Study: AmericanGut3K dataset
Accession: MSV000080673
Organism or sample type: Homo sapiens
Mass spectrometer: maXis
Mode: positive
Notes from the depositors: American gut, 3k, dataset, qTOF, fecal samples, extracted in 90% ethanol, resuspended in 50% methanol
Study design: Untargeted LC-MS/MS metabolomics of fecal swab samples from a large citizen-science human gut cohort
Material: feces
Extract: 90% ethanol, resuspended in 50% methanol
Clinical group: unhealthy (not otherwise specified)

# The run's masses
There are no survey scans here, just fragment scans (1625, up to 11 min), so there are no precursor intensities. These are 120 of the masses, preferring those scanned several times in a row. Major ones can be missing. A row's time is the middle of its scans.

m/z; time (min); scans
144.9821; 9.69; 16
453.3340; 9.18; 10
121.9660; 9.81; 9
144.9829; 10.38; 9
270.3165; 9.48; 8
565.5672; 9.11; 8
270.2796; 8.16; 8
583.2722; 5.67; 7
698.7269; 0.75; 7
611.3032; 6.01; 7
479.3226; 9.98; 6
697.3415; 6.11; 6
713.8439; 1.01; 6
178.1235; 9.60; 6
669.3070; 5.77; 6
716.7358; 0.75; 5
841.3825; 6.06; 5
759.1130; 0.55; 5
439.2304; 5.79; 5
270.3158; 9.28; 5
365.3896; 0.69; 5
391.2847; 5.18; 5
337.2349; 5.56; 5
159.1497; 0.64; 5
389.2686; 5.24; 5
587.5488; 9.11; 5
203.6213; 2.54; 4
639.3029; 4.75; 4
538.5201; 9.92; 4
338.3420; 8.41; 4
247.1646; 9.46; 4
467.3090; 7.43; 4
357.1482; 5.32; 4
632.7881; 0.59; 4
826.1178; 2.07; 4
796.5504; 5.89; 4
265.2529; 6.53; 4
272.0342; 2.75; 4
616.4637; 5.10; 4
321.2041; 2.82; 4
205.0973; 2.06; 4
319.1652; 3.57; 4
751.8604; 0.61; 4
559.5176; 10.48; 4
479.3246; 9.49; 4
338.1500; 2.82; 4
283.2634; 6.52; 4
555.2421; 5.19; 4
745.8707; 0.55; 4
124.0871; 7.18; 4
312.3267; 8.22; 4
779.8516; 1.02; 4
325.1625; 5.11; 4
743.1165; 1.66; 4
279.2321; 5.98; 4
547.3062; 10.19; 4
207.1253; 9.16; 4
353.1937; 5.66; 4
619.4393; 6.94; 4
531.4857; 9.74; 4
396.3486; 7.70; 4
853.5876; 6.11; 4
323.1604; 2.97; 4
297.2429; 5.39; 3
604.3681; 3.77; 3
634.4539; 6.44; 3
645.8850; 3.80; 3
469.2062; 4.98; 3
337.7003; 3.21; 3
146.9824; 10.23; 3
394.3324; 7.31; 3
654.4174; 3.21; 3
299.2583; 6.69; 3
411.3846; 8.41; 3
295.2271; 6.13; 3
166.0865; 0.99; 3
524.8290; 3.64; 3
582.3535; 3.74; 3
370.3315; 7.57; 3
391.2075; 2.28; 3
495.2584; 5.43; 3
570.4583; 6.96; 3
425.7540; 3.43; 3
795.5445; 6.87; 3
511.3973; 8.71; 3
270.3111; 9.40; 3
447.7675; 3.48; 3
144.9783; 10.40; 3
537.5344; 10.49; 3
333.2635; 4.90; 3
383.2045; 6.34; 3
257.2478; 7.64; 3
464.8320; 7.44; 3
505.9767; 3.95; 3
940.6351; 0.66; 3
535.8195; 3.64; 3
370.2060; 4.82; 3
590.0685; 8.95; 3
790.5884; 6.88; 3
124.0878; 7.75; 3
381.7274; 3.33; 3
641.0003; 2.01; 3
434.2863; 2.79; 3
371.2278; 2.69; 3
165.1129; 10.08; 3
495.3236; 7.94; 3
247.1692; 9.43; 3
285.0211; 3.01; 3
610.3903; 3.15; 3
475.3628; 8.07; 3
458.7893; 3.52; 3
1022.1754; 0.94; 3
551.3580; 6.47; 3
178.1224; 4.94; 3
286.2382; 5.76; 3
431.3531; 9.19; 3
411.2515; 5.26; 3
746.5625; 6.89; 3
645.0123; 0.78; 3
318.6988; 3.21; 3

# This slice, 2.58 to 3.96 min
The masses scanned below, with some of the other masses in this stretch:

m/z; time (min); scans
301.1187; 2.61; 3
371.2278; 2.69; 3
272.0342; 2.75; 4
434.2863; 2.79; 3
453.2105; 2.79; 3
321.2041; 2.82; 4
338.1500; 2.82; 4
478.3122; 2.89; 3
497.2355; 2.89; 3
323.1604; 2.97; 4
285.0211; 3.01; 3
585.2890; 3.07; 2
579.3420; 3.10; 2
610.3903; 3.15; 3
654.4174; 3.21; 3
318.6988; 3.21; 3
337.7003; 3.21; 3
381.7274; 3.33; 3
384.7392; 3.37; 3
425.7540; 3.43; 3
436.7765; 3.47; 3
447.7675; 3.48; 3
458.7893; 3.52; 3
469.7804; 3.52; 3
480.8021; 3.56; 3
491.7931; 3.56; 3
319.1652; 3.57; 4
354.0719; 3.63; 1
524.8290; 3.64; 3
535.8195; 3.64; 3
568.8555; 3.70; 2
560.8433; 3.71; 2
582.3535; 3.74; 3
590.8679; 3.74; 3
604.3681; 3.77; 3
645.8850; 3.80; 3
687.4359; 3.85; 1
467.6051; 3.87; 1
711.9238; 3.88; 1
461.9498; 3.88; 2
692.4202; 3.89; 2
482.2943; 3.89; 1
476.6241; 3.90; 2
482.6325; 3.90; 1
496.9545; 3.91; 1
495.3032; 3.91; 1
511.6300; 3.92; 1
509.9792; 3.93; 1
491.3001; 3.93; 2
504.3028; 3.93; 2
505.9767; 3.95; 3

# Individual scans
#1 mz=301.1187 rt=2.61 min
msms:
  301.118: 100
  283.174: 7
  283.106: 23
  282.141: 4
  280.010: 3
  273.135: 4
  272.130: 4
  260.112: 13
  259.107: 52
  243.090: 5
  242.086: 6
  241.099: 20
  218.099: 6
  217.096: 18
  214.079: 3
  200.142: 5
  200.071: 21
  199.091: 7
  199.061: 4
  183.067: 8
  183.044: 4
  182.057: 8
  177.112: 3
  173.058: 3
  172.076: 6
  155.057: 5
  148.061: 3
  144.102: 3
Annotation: Ion formula probably C16H17N2O4+. A better scan would help confirm this.

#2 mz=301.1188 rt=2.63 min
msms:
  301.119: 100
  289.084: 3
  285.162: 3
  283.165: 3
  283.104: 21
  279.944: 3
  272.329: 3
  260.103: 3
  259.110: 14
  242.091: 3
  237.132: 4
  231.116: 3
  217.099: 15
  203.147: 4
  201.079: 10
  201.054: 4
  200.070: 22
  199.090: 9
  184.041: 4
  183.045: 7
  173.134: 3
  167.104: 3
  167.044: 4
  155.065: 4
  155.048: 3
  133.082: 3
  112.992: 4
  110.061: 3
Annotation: Likely formula C16H16N2O4 ([M+H]+, ion C16H17N2O4+).

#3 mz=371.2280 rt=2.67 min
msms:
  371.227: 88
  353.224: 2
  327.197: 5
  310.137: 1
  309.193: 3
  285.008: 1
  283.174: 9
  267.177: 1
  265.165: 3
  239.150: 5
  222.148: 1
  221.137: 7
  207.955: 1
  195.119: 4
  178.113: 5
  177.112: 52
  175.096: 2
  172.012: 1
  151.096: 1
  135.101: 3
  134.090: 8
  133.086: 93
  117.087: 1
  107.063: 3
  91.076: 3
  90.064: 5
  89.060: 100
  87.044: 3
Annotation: [M+H]+ of C16H34O9, probably Octaethylene glycol, OCCOCCOCCOCCOCCOCCOCCOCCO. Class: Organooxygen compounds.
Fragment ions: m/z 371.227 precursor; m/z 89.060 C4H9O2+
Ranked candidates for C16H34O9 [M+H]+: 0.89 Octaethylene glycol, OCCOCCOCCOCCOCCOCCOCCOCCO; 0.11 other

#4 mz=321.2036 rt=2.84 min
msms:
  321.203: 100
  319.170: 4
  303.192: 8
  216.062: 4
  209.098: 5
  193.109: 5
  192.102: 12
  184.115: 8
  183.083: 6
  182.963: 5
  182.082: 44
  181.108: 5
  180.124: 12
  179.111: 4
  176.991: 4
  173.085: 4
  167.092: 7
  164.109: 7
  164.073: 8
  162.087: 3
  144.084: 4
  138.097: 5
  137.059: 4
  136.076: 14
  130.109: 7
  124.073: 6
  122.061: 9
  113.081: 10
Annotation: Low-mass fragments fit 167.092 C7H11N4O+. Formula: undetermined. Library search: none.

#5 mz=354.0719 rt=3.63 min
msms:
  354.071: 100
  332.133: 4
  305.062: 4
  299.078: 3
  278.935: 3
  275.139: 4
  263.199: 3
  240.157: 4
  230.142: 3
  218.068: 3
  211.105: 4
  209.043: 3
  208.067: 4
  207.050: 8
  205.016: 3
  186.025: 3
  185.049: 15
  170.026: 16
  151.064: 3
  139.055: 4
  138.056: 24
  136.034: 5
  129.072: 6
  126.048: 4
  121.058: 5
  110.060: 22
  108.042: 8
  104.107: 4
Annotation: Tentatively 4'-O-Demethyl pantoprazole sulfide, COc1c(CSc2nc3ccc(OC(F)F)cc3[nH]2)[nH]ccc1=O or a related isomer (C15H13F2N3O3S, [M+H]+).
Fragment ions: m/z 354.071 precursor; m/z 305.062 C14H9F2N3O3+•; m/z 185.049 C8H8FNO3+•; m/z 170.026 C7H5FNO3+ loss of C8H9FN2S; m/z 136.034 C3H7FN3S+
Ranked candidates for C15H13F2N3O3S [M+H]+: 0.46 4'-O-Demethyl pantoprazole sulfide, COc1c(CSc2nc3ccc(OC(F)F)cc3[nH]2)[nH]ccc1=O; 0.54 other

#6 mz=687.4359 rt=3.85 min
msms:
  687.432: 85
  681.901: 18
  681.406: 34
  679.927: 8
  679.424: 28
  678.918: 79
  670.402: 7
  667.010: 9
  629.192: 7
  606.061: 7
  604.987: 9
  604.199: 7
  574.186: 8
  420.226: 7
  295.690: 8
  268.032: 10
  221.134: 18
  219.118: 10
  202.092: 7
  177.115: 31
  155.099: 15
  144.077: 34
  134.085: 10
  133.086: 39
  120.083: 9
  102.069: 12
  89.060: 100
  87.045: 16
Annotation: Low-mass fragments fit 144.077 C5H10N3O2+, 89.060 C4H9O2+, 87.045 C4H7O2+. Formula: undetermined. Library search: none.

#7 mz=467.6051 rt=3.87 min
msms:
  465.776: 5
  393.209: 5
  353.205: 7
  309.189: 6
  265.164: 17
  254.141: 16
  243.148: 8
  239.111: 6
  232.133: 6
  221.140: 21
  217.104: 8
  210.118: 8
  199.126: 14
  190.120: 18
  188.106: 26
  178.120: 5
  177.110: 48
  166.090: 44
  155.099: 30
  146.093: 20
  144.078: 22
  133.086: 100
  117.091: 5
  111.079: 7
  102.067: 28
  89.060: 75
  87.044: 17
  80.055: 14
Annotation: Low-mass fragments fit 102.067 C3H8N3O+, 89.060 C4H9O2+. Formula: undetermined. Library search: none.

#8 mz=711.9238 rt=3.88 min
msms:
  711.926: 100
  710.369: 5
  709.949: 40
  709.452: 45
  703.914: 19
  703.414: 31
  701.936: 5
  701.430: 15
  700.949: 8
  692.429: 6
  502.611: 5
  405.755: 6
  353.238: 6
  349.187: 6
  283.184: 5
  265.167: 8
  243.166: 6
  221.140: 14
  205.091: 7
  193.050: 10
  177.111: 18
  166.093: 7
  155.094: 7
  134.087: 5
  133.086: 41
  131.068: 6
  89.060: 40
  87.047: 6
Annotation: Low-mass fragments fit 89.060 C4H9O2+. Formula: undetermined. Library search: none.

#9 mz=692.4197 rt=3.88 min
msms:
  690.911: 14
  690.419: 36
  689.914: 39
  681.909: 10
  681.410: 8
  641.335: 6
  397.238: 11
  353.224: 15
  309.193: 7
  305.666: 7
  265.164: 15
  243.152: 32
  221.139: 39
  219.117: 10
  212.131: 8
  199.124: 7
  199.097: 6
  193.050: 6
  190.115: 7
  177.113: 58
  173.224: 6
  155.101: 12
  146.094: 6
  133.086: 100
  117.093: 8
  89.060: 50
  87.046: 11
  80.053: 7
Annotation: Ion formula probably C34H62NO13+. A better scan would help confirm this.

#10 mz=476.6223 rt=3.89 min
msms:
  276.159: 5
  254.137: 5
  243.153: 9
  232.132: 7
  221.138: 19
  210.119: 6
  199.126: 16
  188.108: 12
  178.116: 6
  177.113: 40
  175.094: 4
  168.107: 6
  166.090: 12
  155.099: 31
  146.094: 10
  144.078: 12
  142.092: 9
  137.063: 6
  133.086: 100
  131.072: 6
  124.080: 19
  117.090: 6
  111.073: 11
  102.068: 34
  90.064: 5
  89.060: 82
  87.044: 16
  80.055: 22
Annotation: Low-mass fragments fit 87.044 C4H7O2+. Formula: undetermined. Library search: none.

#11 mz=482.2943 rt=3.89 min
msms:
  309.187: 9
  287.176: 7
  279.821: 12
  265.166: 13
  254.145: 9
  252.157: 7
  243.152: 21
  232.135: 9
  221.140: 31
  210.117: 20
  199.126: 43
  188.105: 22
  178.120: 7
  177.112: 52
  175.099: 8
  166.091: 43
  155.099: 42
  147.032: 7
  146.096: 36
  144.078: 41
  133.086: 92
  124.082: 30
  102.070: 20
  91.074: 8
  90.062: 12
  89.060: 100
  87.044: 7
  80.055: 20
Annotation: Low-mass fragments fit 89.060 C4H9O2+, 87.044 C4H7O2+. Formula: undetermined. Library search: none.

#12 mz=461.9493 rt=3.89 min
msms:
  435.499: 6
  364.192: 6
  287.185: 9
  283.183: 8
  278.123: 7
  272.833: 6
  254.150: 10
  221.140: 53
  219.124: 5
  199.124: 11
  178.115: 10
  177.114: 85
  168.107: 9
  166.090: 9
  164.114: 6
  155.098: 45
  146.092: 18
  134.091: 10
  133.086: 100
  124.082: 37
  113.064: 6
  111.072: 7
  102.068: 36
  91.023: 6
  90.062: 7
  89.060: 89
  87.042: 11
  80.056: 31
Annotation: Low-mass fragments fit 89.060 C4H9O2+. Formula: undetermined. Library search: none.

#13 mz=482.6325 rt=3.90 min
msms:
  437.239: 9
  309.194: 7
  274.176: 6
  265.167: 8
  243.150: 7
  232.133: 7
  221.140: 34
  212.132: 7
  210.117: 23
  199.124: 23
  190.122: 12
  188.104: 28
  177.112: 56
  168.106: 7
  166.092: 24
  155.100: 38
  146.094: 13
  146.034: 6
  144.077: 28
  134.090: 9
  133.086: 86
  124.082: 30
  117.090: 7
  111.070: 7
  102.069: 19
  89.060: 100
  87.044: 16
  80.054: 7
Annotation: Low-mass fragments fit 144.077 C5H10N3O2+, 89.060 C4H9O2+. Formula: undetermined. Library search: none.

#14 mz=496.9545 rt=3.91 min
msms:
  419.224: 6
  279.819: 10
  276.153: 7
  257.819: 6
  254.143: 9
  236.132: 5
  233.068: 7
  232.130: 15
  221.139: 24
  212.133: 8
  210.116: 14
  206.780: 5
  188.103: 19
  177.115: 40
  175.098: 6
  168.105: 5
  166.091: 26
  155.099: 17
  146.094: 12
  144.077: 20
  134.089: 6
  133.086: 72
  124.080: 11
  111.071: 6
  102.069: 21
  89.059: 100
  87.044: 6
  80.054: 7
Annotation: Low-mass fragments fit 144.077 C5H10N3O2+, 89.059 C4H9O2+, 87.044 C4H7O2+. Formula: undetermined. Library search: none.

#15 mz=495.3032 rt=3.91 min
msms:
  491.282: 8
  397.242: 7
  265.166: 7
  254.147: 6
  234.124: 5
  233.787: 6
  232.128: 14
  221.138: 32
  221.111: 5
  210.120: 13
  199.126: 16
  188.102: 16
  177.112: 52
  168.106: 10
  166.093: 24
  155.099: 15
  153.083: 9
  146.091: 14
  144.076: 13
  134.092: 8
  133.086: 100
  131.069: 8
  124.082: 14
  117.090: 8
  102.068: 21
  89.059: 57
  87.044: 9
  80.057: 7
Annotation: Low-mass fragments fit 89.059 C4H9O2+, 87.044 C4H7O2+. Formula: undetermined. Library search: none.

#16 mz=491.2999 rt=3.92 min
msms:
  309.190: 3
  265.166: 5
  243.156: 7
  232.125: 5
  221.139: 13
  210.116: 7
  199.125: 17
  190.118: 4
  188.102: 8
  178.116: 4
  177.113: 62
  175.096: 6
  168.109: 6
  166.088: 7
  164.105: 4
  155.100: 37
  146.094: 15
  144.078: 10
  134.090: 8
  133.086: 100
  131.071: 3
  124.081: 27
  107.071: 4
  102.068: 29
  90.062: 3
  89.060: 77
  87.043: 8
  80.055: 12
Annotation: Ion formula probably C28H43O7+. A better scan would help confirm this.
Fragment ions: m/z 265.166 C12H25O6+; m/z 175.096 C8H15O4+; m/z 107.071 C4H11O3+; m/z 87.043 C4H7O2+

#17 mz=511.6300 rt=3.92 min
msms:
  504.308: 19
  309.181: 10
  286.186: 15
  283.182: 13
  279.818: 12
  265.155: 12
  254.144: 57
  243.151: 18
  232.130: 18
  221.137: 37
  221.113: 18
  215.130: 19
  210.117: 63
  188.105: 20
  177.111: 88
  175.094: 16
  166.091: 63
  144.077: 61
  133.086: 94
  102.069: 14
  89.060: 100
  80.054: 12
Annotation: Low-mass fragments fit 144.077 C5H10N3O2+, 89.060 C4H9O2+. Formula: undetermined. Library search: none.

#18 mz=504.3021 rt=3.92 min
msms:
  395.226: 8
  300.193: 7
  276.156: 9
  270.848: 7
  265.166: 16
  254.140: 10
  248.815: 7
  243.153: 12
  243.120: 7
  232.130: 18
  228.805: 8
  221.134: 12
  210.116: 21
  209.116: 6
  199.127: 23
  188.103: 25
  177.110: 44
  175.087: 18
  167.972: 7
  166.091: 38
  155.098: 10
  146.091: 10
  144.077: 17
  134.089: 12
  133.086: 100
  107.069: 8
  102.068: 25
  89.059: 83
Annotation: Ion formula probably C21H46NO12+. A better scan would help confirm this.

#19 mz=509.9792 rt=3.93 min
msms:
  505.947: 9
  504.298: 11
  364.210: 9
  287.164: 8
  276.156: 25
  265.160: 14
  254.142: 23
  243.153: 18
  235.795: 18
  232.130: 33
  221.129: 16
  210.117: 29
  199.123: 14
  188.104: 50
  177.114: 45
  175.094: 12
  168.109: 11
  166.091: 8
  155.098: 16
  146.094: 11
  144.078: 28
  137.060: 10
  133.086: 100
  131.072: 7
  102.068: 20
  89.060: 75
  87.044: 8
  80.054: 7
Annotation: Low-mass fragments fit 137.060 C8H9O2+, 89.060 C4H9O2+, 87.044 C4H7O2+. Formula: undetermined. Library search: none.

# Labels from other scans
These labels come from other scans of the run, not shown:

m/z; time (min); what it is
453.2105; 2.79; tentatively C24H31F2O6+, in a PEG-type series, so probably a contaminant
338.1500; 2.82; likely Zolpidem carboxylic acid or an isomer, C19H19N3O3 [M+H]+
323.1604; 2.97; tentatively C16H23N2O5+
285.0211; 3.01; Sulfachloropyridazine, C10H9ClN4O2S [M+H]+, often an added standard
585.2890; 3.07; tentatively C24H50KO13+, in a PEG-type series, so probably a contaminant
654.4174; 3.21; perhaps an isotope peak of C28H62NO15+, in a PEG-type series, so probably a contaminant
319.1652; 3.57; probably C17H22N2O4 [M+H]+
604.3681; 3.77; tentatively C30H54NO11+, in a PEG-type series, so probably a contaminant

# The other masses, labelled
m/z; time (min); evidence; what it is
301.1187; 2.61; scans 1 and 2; probably C16H16N2O4 [M+H]+
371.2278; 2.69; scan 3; likely Octaethylene glycol, C16H34O9 [M+H]+, usually a lab contaminant
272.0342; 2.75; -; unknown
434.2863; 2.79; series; likely an ethoxylated polymer, one of a series 44.026 Da apart in neutral mass
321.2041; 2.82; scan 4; unknown
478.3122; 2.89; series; likely an ethoxylated polymer, one of a series 44.026 Da apart in neutral mass
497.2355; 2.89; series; likely an ethoxylated polymer, one of a series 44.026 Da apart in neutral mass
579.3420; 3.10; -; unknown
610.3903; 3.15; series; likely an ethoxylated polymer, one of a series 44.026 Da apart in neutral mass
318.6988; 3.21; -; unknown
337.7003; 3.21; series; likely an ethoxylated polymer, one of a series 44.026 Da apart in neutral mass
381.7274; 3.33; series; likely an ethoxylated polymer, one of a series 44.026 Da apart in neutral mass
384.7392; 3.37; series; likely an ethoxylated polymer, one of a series 44.026 Da apart in neutral mass
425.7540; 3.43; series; likely an ethoxylated polymer, one of a series 44.026 Da apart in neutral mass
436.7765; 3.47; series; likely an ethoxylated polymer, one of a series 44.026 Da apart in neutral mass
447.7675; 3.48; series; likely an ethoxylated polymer, one of a series 44.026 Da apart in neutral mass
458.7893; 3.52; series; likely an ethoxylated polymer, one of a series 44.026 Da apart in neutral mass
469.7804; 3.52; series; likely an ethoxylated polymer, one of a series 44.026 Da apart in neutral mass
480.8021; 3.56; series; likely an ethoxylated polymer, one of a series 44.026 Da apart in neutral mass
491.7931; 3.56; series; likely an ethoxylated polymer, one of a series 44.026 Da apart in neutral mass
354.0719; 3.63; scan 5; tentatively 4'-O-Demethyl pantoprazole sulfide or an isomer, C15H13F2N3O3S [M+H]+
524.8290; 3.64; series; likely an ethoxylated polymer, one of a series 44.026 Da apart in neutral mass
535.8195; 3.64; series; likely an ethoxylated polymer, one of a series 44.026 Da apart in neutral mass
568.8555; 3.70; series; likely an ethoxylated polymer, one of a series 44.026 Da apart in neutral mass
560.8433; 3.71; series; likely an ethoxylated polymer, one of a series 44.026 Da apart in neutral mass
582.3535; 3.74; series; likely an ethoxylated polymer, one of a series 44.026 Da apart in neutral mass
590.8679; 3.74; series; likely an ethoxylated polymer, one of a series 44.026 Da apart in neutral mass
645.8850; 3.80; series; likely an ethoxylated polymer, one of a series 44.026 Da apart in neutral mass
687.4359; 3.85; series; likely an ethoxylated polymer, one of a series 44.026 Da apart in neutral mass
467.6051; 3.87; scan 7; unknown
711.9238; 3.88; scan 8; unknown
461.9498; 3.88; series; likely an ethoxylated polymer, one of a series 44.026 Da apart in neutral mass
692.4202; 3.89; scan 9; tentatively C34H62NO13+, in a PEG-type series, so probably a contaminant
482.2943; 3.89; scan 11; unknown
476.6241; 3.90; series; likely an ethoxylated polymer, one of a series 44.026 Da apart in neutral mass
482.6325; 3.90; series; likely an ethoxylated polymer, one of a series 44.026 Da apart in neutral mass
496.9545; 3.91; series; likely an ethoxylated polymer, one of a series 44.026 Da apart in neutral mass
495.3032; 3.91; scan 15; unknown
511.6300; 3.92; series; likely an ethoxylated polymer, one of a series 44.026 Da apart in neutral mass
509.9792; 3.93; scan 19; unknown
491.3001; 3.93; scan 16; tentatively C28H43O7+, in a PEG-type series, so probably a contaminant
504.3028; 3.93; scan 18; tentatively C21H46NO12+, in a PEG-type series, so probably a contaminant
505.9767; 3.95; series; likely an ethoxylated polymer, one of a series 44.026 Da apart in neutral mass